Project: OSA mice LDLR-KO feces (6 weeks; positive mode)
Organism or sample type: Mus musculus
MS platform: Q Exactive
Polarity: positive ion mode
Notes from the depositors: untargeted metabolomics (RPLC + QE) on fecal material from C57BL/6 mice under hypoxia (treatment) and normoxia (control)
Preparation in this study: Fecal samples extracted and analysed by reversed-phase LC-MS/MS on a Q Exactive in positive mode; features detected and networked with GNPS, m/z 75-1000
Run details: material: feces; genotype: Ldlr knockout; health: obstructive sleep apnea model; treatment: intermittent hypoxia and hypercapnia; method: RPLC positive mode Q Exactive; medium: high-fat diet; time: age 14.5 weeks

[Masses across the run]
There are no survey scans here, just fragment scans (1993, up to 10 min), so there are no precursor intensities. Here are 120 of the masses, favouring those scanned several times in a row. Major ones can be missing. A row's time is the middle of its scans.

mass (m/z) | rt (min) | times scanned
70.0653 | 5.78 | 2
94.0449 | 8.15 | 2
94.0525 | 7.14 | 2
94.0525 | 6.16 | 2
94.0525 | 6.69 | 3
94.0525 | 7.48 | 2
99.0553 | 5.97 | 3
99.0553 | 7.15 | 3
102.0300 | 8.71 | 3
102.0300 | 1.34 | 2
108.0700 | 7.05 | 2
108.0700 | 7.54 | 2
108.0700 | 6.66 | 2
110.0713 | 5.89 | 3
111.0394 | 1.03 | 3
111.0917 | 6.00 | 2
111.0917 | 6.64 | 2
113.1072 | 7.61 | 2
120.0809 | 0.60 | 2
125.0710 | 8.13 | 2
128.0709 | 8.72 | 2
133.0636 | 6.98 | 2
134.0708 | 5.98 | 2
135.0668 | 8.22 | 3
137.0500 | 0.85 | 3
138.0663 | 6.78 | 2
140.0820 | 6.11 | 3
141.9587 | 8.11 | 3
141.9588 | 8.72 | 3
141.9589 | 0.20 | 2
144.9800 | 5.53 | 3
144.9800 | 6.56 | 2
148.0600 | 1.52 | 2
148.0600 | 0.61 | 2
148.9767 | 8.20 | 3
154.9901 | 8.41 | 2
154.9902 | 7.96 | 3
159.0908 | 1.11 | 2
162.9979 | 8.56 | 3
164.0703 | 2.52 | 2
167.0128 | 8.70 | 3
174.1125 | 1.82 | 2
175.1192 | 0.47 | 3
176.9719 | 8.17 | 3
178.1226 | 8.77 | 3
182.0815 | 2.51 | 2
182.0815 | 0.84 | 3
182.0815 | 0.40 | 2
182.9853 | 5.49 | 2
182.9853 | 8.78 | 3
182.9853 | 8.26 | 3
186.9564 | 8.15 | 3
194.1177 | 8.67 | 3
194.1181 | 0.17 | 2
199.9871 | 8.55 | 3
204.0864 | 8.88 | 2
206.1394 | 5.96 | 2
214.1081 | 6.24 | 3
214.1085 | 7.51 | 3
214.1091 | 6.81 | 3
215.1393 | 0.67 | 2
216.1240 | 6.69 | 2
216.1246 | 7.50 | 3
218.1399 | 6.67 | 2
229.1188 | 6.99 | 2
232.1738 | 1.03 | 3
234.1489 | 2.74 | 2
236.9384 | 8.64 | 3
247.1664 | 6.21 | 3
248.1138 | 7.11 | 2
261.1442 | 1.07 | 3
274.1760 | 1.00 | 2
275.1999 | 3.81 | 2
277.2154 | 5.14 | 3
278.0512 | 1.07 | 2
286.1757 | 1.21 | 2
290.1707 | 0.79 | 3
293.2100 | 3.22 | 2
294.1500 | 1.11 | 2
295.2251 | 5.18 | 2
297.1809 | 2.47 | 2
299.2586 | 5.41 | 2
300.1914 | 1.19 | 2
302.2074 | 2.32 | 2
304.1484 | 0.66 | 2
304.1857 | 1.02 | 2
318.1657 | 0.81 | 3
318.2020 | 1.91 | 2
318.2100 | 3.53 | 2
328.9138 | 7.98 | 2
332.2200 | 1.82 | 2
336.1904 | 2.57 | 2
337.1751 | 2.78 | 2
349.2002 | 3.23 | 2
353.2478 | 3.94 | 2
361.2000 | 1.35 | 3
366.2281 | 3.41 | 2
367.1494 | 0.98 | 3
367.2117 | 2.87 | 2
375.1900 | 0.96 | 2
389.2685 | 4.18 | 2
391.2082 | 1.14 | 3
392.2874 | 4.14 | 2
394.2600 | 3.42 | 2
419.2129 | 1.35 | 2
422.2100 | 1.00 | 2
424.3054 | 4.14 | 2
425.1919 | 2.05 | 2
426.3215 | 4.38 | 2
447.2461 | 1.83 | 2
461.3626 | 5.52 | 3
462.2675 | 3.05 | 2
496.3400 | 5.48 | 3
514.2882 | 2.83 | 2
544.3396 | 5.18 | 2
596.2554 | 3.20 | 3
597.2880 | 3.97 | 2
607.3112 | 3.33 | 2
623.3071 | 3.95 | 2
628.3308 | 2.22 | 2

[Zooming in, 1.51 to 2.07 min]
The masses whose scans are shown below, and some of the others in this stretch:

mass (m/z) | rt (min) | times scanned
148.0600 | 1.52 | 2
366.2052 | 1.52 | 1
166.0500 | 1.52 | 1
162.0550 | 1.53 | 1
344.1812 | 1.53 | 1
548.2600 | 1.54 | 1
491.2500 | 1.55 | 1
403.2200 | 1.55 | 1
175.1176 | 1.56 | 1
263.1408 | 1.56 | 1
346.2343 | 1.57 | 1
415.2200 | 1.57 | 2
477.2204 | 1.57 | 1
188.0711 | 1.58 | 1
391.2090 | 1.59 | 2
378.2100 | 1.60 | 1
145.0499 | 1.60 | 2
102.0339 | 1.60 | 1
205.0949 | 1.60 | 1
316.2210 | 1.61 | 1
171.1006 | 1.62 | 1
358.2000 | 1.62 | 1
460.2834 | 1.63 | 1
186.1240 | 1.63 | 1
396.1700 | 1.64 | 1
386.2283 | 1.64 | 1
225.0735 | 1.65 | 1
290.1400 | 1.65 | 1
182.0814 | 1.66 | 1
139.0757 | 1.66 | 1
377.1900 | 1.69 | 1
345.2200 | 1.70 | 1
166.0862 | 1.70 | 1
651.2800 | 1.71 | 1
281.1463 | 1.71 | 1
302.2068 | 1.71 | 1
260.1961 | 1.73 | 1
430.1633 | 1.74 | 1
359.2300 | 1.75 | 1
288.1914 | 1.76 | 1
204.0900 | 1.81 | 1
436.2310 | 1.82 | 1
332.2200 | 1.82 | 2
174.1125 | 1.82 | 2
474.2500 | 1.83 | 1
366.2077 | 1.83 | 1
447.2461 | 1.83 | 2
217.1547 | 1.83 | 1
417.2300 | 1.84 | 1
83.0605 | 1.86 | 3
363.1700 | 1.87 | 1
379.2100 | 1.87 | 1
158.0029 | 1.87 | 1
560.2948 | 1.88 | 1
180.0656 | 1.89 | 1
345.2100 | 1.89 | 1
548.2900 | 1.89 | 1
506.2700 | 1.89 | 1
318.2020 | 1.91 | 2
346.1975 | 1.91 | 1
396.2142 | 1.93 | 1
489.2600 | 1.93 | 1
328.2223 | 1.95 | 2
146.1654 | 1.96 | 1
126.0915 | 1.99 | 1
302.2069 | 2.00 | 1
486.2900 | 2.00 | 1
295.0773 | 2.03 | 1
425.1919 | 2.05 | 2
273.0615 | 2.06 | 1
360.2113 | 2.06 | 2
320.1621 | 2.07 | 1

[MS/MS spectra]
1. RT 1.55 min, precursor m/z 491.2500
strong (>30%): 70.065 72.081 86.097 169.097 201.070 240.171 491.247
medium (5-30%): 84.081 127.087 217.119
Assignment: By mass alone: 86.097 C5H12N+, 84.081 C5H10N+, 72.081 C4H10N+, 70.065 C4H8N+. Formula: undetermined. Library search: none.

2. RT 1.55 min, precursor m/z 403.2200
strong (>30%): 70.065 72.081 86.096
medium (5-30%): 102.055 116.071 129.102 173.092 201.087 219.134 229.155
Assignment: Assigned ions: 86.096 C5H12N+, 72.081 C4H10N+. Ion C17H31N4O7+, likely [M+H]+ of C17H30N4O7; structure open.

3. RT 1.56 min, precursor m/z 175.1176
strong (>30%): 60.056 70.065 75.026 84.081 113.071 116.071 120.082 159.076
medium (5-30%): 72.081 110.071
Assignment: Peaks explained: 116.071 C5H10NO2+, 113.071 C5H9N2O+, 110.071 C5H8N3+, 84.081 C5H10N+, 72.081 C4H10N+, 70.065 C4H8N+. Tentatively Arginine, NC(N)=NCCCC(N)C(=O)O (C6H14N4O2, [M+H]+).
Chance of each structure for C6H14N4O2 [M+H]+: 57% Arginine, NC(N)=NCCCC(N)C(=O)O | 43% something else

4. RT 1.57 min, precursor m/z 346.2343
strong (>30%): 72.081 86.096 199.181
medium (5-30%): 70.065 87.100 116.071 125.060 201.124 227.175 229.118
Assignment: Fragments: 199.181 C11H23N2O+, 86.096 C5H12N+, 72.081 C4H10N+. [M+H]+ of C16H31N3O5; a weak lead is Leu-Thr-Ile, CCC(C)C(NC(=O)C(NC(=O)C(N)CC(C)C)C(C)O)C(=O)O or something close to it.

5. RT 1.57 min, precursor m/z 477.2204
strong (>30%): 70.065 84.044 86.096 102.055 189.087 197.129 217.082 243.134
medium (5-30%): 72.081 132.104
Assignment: Tentative composition C19H33N4O10+. This scan alone may not settle the call.

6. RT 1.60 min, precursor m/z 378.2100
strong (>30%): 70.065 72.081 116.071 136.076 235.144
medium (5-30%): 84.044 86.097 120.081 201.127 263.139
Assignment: By mass alone: 120.081 C8H10N+, 116.071 C5H10NO2+, 86.097 C5H12N+, 72.081 C4H10N+, 70.065 C4H8N+. Formula: undetermined. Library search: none.

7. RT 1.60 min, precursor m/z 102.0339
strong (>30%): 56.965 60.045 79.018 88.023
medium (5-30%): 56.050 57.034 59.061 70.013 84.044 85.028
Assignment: Formula: undetermined. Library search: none.

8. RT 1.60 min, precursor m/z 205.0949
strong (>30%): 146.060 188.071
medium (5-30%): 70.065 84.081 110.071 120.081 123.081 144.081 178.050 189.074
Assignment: Assigned ions: 188.071 C11H10NO2+, 146.060 C9H8NO+, 123.081 C8H11O+, 84.081 C5H10N+. Tentatively Tryptophan, NC(Cc1c[nH]c2ccccc12)C(=O)O (C11H12N2O2, [M+H]+).
Chance of each structure for C11H12N2O2 [M+H]+: 51% Tryptophan, NC(Cc1c[nH]c2ccccc12)C(=O)O | 10% 2-(1H-indol-3-ylmethylamino)acetic acid, O=C(O)CNCc1c[nH]c2ccccc12 | 39% something else

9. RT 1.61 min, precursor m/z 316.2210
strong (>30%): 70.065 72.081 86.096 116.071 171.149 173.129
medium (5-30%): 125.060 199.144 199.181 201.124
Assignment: Tentative composition C15H30N3O4+. This scan alone may not settle the call.

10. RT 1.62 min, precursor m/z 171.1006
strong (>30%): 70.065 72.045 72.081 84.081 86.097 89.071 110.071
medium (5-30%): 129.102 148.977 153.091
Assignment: Losses from the precursor: H2O to 153.091. Formula: undetermined. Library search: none.

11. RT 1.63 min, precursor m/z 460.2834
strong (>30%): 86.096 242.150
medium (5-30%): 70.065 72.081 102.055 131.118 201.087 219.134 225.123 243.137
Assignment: By mass alone: 102.055 C4H8NO2+, 86.096 C5H12N+, 72.081 C4H10N+, 70.065 C4H8N+. Formula: undetermined. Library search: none.

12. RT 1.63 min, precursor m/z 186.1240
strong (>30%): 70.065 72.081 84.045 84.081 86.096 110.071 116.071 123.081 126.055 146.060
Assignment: Assigned product ions: 126.055 C6H8NO2+, 72.081 C4H10N+, 70.065 C4H8N+. Tentative composition C8H16N3O2+.

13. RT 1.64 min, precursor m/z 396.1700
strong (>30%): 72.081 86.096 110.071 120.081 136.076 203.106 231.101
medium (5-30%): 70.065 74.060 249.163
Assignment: By mass alone: 120.081 C8H10N+, 86.096 C5H12N+, 74.060 C3H8NO+, 72.081 C4H10N+, 70.065 C4H8N+. Formula: undetermined. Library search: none.

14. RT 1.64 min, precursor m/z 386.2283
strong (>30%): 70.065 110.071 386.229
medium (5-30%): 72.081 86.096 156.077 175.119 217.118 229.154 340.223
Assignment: Losses from the precursor: CH2O2 to 340.223. Fragment formulas: 340.223 C17H30N3O4+, 229.154 C11H21N2O3+, 156.077 C6H10N3O2+, 110.071 C5H8N3+, 86.096 C5H12N+, 70.065 C4H8N+. Ion C18H32N3O6+, likely [M+H]+ of C18H31N3O6; structure open.

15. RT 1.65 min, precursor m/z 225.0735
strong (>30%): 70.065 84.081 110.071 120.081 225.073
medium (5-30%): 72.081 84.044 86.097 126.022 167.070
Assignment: By mass alone: 120.081 C8H10N+, 84.044 C4H6NO+, 72.081 C4H10N+, 70.065 C4H8N+. Formula: undetermined. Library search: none.

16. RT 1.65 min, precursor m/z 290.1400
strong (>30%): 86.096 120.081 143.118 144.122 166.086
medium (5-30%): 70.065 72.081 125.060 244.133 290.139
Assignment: Losses from the precursor: CH2O2 to 244.133. By mass alone: 120.081 C8H10N+, 86.096 C5H12N+, 72.081 C4H10N+, 70.065 C4H8N+. Formula: undetermined. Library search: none.

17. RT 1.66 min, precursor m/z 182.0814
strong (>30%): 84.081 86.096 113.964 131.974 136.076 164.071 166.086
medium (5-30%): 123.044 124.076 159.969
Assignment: Losses from the precursor: H2O to 164.071, CH2O2 to 136.076. Assigned product ions: 164.071 C9H10NO2+, 136.076 C8H10NO+, 124.076 C7H10NO+, 123.044 C7H7O2+, 84.081 C5H10N+. Ion C9H12NO3+, likely [M+H]+ of C9H11NO3; structure open.

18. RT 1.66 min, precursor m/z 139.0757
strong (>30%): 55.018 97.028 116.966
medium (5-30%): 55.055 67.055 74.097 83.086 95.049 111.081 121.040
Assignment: Losses from the precursor: CO to 111.081, C3H6 to 97.028. By mass alone: 83.086 C6H11+, 74.097 C4H12N+, 67.055 C5H7+, 55.055 C4H7+, 55.018 C3H3O+. Formula: undetermined. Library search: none.

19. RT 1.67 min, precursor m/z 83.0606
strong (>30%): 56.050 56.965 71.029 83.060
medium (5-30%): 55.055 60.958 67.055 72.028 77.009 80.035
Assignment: Losses from the precursor: HCN to 56.050. By mass alone: 56.050 C3H6N+, 55.055 C4H7+. Formula: undetermined. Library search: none.

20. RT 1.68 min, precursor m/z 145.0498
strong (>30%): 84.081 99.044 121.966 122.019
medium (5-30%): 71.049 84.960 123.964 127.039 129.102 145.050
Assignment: Losses from the precursor: H2O to 127.039, CH2O2 to 99.044, C2H2O3 to 71.049. Formula: undetermined. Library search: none.

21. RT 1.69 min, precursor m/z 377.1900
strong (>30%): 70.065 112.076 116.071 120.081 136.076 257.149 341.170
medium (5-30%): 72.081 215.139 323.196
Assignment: Losses from the precursor: 2 H2O to 341.170, C6H10O5 to 215.139. Ion C16H29N2O8+, likely [M+H]+ of C16H28N2O8; structure open.

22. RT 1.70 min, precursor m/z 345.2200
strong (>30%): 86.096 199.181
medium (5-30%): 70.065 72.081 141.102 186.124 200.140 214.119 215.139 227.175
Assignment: By mass alone: 86.096 C5H12N+, 72.081 C4H10N+, 70.065 C4H8N+. Ranked ion formulas (unconfirmed): C17H33N2O3S+, score 0.26. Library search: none.

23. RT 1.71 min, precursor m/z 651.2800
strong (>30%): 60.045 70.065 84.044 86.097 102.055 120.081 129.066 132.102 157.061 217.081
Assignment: Ion C25H43N6O14+, likely [M+H]+ of C25H42N6O14; structure open.

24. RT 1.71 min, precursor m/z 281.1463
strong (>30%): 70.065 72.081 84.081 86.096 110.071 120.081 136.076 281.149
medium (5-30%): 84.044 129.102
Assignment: Ion C14H21N2O4+, likely [M+H]+ of C14H20N2O4; structure open.

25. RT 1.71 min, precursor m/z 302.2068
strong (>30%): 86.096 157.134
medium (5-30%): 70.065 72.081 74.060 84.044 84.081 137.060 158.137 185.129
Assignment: Peaks explained: 157.134 C8H17N2O+, 86.096 C5H12N+. [M+H]+ of C14H27N3O4; a weak lead is Ala-Ile-Val, CCC(C)C(NC(=O)C(C)N)C(=O)NC(C(=O)O)C(C)C or something close to it.

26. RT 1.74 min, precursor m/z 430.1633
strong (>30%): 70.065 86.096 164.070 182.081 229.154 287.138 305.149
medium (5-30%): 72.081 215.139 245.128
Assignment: By mass alone: 86.096 C5H12N+, 72.081 C4H10N+, 70.065 C4H8N+. Ranked ion formulas (unconfirmed): C18H28N3O7S+, score 0.09. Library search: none.

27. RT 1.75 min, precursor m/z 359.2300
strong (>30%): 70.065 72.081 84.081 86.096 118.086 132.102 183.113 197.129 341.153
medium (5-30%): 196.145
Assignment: [M+H]+ of C16H30N4O5; a weak lead is Gln-Val-Leu, CC(C)CC(NC(=O)C(NC(=O)C(N)CCC(N)=O)C(C)C)C(=O)O or something close to it.
Chance of each structure for C16H30N4O5 [M+H]+: 17% Gln-Val-Leu, CC(C)CC(NC(=O)C(NC(=O)C(N)CCC(N)=O)C(C)C)C(=O)O | 10% Gln-Val-Ile, CCC(C)C(NC(=O)C(NC(=O)C(N)CCC(N)=O)C(C)C)C(=O)O | 5% Gln-Leu-Val, CC(C)CC(NC(=O)C(N)CCC(N)=O)C(=O)NC(C(=O)O)C(C)C | 68% something else

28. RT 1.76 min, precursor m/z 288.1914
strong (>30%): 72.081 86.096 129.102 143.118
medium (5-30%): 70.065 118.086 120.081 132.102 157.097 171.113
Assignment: Ion C13H26N3O4+, likely [M+H]+ of C13H25N3O4; structure open. This scan alone may not settle the call.

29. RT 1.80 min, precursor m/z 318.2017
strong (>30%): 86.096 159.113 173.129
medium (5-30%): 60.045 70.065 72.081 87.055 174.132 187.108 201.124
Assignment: Assigned product ions: 173.129 C8H17N2O2+, 159.113 C7H15N2O2+, 86.096 C5H12N+, 72.081 C4H10N+. Ion C14H28N3O5+, likely [M+H]+ of C14H27N3O5; structure open.
Chance of each structure for C14H27N3O5 [M+H]+: 20% Ser-Val-Ile, CCC(C)C(NC(=O)C(NC(=O)C(N)CO)C(C)C)C(=O)O | 15% Ser-Val-Leu, CC(C)CC(NC(=O)C(NC(=O)C(N)CO)C(C)C)C(=O)O | 7% Ser-Leu-Val, CC(C)CC(NC(=O)C(N)CO)C(=O)NC(C(=O)O)C(C)C | 58% something else

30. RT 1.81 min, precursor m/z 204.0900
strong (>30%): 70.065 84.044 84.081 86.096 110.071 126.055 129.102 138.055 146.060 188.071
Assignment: By mass alone: 86.096 C5H12N+, 84.081 C5H10N+, 84.044 C4H6NO+, 70.065 C4H8N+. Formula: undetermined. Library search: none.

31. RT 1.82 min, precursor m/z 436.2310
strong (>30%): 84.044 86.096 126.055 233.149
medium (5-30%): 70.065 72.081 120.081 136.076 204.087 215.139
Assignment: Losses from the precursor: C8H13NO5 to 233.149. Fragments: 233.149 C10H21N2O4+, 126.055 C6H8NO2+, 86.096 C5H12N+. Tentative composition C18H34N3O9+.

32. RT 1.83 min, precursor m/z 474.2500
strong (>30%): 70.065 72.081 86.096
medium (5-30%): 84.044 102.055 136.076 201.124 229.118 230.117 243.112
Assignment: By mass alone: 102.055 C4H8NO2+, 86.096 C5H12N+, 84.044 C4H6NO+, 72.081 C4H10N+, 70.065 C4H8N+. Formula: undetermined. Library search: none.

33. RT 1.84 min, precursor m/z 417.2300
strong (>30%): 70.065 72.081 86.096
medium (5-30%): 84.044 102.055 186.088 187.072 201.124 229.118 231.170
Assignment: Ion C18H33N4O7+, likely [M+H]+ of C18H32N4O7; structure open. This scan alone may not settle the call.

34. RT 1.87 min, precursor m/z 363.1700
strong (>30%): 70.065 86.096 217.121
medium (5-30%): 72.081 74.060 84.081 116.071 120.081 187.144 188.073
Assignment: By mass alone: 120.081 C8H10N+, 86.096 C5H12N+, 84.081 C5H10N+, 72.081 C4H10N+, 70.065 C4H8N+. Formula: undetermined. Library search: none.

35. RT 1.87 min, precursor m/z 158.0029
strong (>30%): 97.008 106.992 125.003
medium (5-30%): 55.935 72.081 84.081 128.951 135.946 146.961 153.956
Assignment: Reads as inorganic or metal-containing ion. This scan alone may not settle the call.

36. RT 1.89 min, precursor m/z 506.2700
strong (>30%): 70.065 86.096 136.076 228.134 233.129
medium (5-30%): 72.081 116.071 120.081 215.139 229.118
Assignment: Tentative composition C27H40NO8+. This spectrum alone may not be enough to confirm it.

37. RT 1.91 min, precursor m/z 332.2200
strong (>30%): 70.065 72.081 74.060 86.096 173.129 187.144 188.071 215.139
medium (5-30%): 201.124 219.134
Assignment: Assigned ions: 215.139 C10H19N2O3+, 187.144 C9H19N2O2+, 173.129 C8H17N2O2+, 86.096 C5H12N+. Ion C15H30N3O5+, likely [M+H]+ of C15H29N3O5; structure open.
Chance of each structure for C15H29N3O5 [M+H]+: 20% Thr-Val-Leu, CC(C)CC(NC(=O)C(NC(=O)C(N)C(C)O)C(C)C)C(=O)O | 14% Thr-Val-Ile, CCC(C)C(NC(=O)C(NC(=O)C(N)C(C)O)C(C)C)C(=O)O | 66% something else

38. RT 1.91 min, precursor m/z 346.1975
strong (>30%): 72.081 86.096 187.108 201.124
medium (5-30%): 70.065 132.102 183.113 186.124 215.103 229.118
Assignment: Assigned ions: 201.124 C9H17N2O3+, 86.096 C5H12N+, 72.081 C4H10N+. [M+H]+ of C15H27N3O6; a weak lead is Asp-Leu-Val, CC(C)CC(NC(=O)C(N)CC(=O)O)C(=O)NC(C(=O)O)C(C)C or something close to it.
Chance of each structure for C15H27N3O6 [M+H]+: 8% Asp-Leu-Val, CC(C)CC(NC(=O)C(N)CC(=O)O)C(=O)NC(C(=O)O)C(C)C | 7% Asp-Ile-Val, CCC(C)C(NC(=O)C(N)CC(=O)O)C(=O)NC(C(=O)O)C(C)C | 85% something else

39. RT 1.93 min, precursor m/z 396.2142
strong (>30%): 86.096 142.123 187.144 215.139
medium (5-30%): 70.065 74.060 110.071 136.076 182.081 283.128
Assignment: Peaks explained: 215.139 C10H19N2O3+, 187.144 C9H19N2O2+, 142.123 C8H16NO+, 86.096 C5H12N+. Ion C19H30N3O6+, likely [M+H]+ of C19H29N3O6; structure open.
Chance of each structure for C19H29N3O6 [M+H]+: 27% Thr-Leu-Tyr, CC(C)CC(NC(=O)C(N)C(C)O)C(=O)NC(Cc1ccc(O)cc1)C(=O)O | 11% Thr-Ile-Tyr, CCC(C)C(NC(=O)C(N)C(C)O)C(=O)NC(Cc1ccc(O)cc1)C(=O)O | 62% something else

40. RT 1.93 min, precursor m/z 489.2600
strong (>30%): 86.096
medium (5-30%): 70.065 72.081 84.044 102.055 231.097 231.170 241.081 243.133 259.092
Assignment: Ion C21H37N4O9+, likely [M+H]+ of C21H36N4O9; structure open. This scan alone may not settle the call.

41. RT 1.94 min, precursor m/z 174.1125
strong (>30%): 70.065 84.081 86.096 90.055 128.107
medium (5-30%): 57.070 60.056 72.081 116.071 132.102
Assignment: Losses from the precursor: C2H2O to 132.102, CH2O2 to 128.107. Ion C8H16NO3+, likely [M+H]+ of C8H15NO3; structure open. This scan alone may not settle the call.
Chance of each structure for C8H15NO3 [M+H]+: 34% N-acetyl-l-leucine, CC(=O)NC(CC(C)C)C(=O)O | 10% N-acetyl-d-norleucine, CCCCC(NC(C)=O)C(=O)O | 4% N-Acetyl-allo-isoleucine, CCC(C)C(NC(C)=O)C(=O)O | 52% something else

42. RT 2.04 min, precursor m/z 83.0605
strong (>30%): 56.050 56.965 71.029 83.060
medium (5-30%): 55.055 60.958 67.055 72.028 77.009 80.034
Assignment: Losses from the precursor: HCN to 56.050. The ion is C4H7N2+. This scan alone may not settle the call.

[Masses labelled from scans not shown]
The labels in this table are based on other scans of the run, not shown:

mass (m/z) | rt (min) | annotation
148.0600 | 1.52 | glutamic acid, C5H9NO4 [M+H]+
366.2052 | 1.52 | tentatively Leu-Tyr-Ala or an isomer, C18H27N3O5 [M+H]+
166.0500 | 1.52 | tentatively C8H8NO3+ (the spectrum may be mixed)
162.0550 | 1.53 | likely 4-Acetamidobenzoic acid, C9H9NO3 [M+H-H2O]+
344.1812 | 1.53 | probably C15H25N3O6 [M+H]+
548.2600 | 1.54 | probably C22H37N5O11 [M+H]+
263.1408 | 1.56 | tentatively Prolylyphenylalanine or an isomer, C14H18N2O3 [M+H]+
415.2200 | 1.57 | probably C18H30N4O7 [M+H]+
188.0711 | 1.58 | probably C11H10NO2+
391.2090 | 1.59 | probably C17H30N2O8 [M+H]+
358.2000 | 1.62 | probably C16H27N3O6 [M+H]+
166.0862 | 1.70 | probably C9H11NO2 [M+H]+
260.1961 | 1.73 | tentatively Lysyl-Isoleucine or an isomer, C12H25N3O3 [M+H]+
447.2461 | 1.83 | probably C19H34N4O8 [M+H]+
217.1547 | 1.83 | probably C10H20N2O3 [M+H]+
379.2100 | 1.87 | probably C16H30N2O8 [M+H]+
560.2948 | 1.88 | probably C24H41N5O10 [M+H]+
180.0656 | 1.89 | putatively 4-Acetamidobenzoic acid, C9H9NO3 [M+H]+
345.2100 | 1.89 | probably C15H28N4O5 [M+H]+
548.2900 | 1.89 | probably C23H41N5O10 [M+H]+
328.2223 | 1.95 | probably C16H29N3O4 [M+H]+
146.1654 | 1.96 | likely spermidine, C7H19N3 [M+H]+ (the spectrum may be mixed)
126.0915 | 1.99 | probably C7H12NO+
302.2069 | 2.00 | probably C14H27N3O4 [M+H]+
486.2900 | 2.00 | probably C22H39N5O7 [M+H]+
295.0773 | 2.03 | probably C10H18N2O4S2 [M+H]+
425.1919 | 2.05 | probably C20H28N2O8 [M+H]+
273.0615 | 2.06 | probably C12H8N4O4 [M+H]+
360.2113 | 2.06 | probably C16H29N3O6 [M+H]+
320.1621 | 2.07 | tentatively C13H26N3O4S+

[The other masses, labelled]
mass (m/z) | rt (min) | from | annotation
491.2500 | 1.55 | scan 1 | unlabelled
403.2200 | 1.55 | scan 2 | probably C17H30N4O7 [M+H]+
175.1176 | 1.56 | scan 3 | tentatively Arginine, C6H14N4O2 [M+H]+
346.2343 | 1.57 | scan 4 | tentatively Leu-Thr-Ile or an isomer, C16H31N3O5 [M+H]+
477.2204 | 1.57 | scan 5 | tentatively C19H33N4O10+
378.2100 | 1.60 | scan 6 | unlabelled
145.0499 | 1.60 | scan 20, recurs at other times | unlabelled (perhaps background, or a peak's tail)
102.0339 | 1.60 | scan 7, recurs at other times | unlabelled (perhaps background, or a peak's tail)
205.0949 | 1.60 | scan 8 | tentatively Tryptophan, C11H12N2O2 [M+H]+
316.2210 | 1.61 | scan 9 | tentatively C15H30N3O4+
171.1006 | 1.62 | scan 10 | unlabelled
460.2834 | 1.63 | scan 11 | unlabelled
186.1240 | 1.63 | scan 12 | tentatively C8H16N3O2+
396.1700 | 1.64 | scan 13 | unlabelled
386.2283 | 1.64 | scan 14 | probably C18H31N3O6 [M+H]+
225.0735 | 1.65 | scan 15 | unlabelled
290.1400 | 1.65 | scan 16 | unlabelled
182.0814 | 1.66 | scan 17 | probably C9H11NO3 [M+H]+
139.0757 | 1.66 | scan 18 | unlabelled
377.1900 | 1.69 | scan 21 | probably C16H28N2O8 [M+H]+
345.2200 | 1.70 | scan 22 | unlabelled
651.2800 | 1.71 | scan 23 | probably C25H42N6O14 [M+H]+
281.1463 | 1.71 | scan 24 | probably C14H20N2O4 [M+H]+
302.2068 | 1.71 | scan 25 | tentatively Ala-Ile-Val or an isomer, C14H27N3O4 [M+H]+
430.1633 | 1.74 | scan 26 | unlabelled
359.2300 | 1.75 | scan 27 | tentatively Gln-Val-Leu or an isomer, C16H30N4O5 [M+H]+
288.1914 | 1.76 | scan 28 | probably C13H25N3O4 [M+H]+
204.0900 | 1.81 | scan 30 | unlabelled
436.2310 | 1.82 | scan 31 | tentatively C18H34N3O9+
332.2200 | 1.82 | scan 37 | probably C15H29N3O5 [M+H]+
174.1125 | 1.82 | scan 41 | probably C8H15NO3 [M+H]+
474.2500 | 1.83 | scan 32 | unlabelled
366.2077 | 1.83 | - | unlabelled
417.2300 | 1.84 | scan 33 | probably C18H32N4O7 [M+H]+
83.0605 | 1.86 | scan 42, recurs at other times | probably C4H7N2+ (perhaps background, or a peak's tail)
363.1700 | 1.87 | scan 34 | unlabelled
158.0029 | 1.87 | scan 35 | probably an inorganic or metal-containing ion
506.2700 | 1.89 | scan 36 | tentatively C27H40NO8+
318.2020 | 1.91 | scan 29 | probably C14H27N3O5 [M+H]+
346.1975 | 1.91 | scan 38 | tentatively Asp-Leu-Val or an isomer, C15H27N3O6 [M+H]+
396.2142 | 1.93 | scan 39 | probably C19H29N3O6 [M+H]+
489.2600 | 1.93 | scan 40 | probably C21H36N4O9 [M+H]+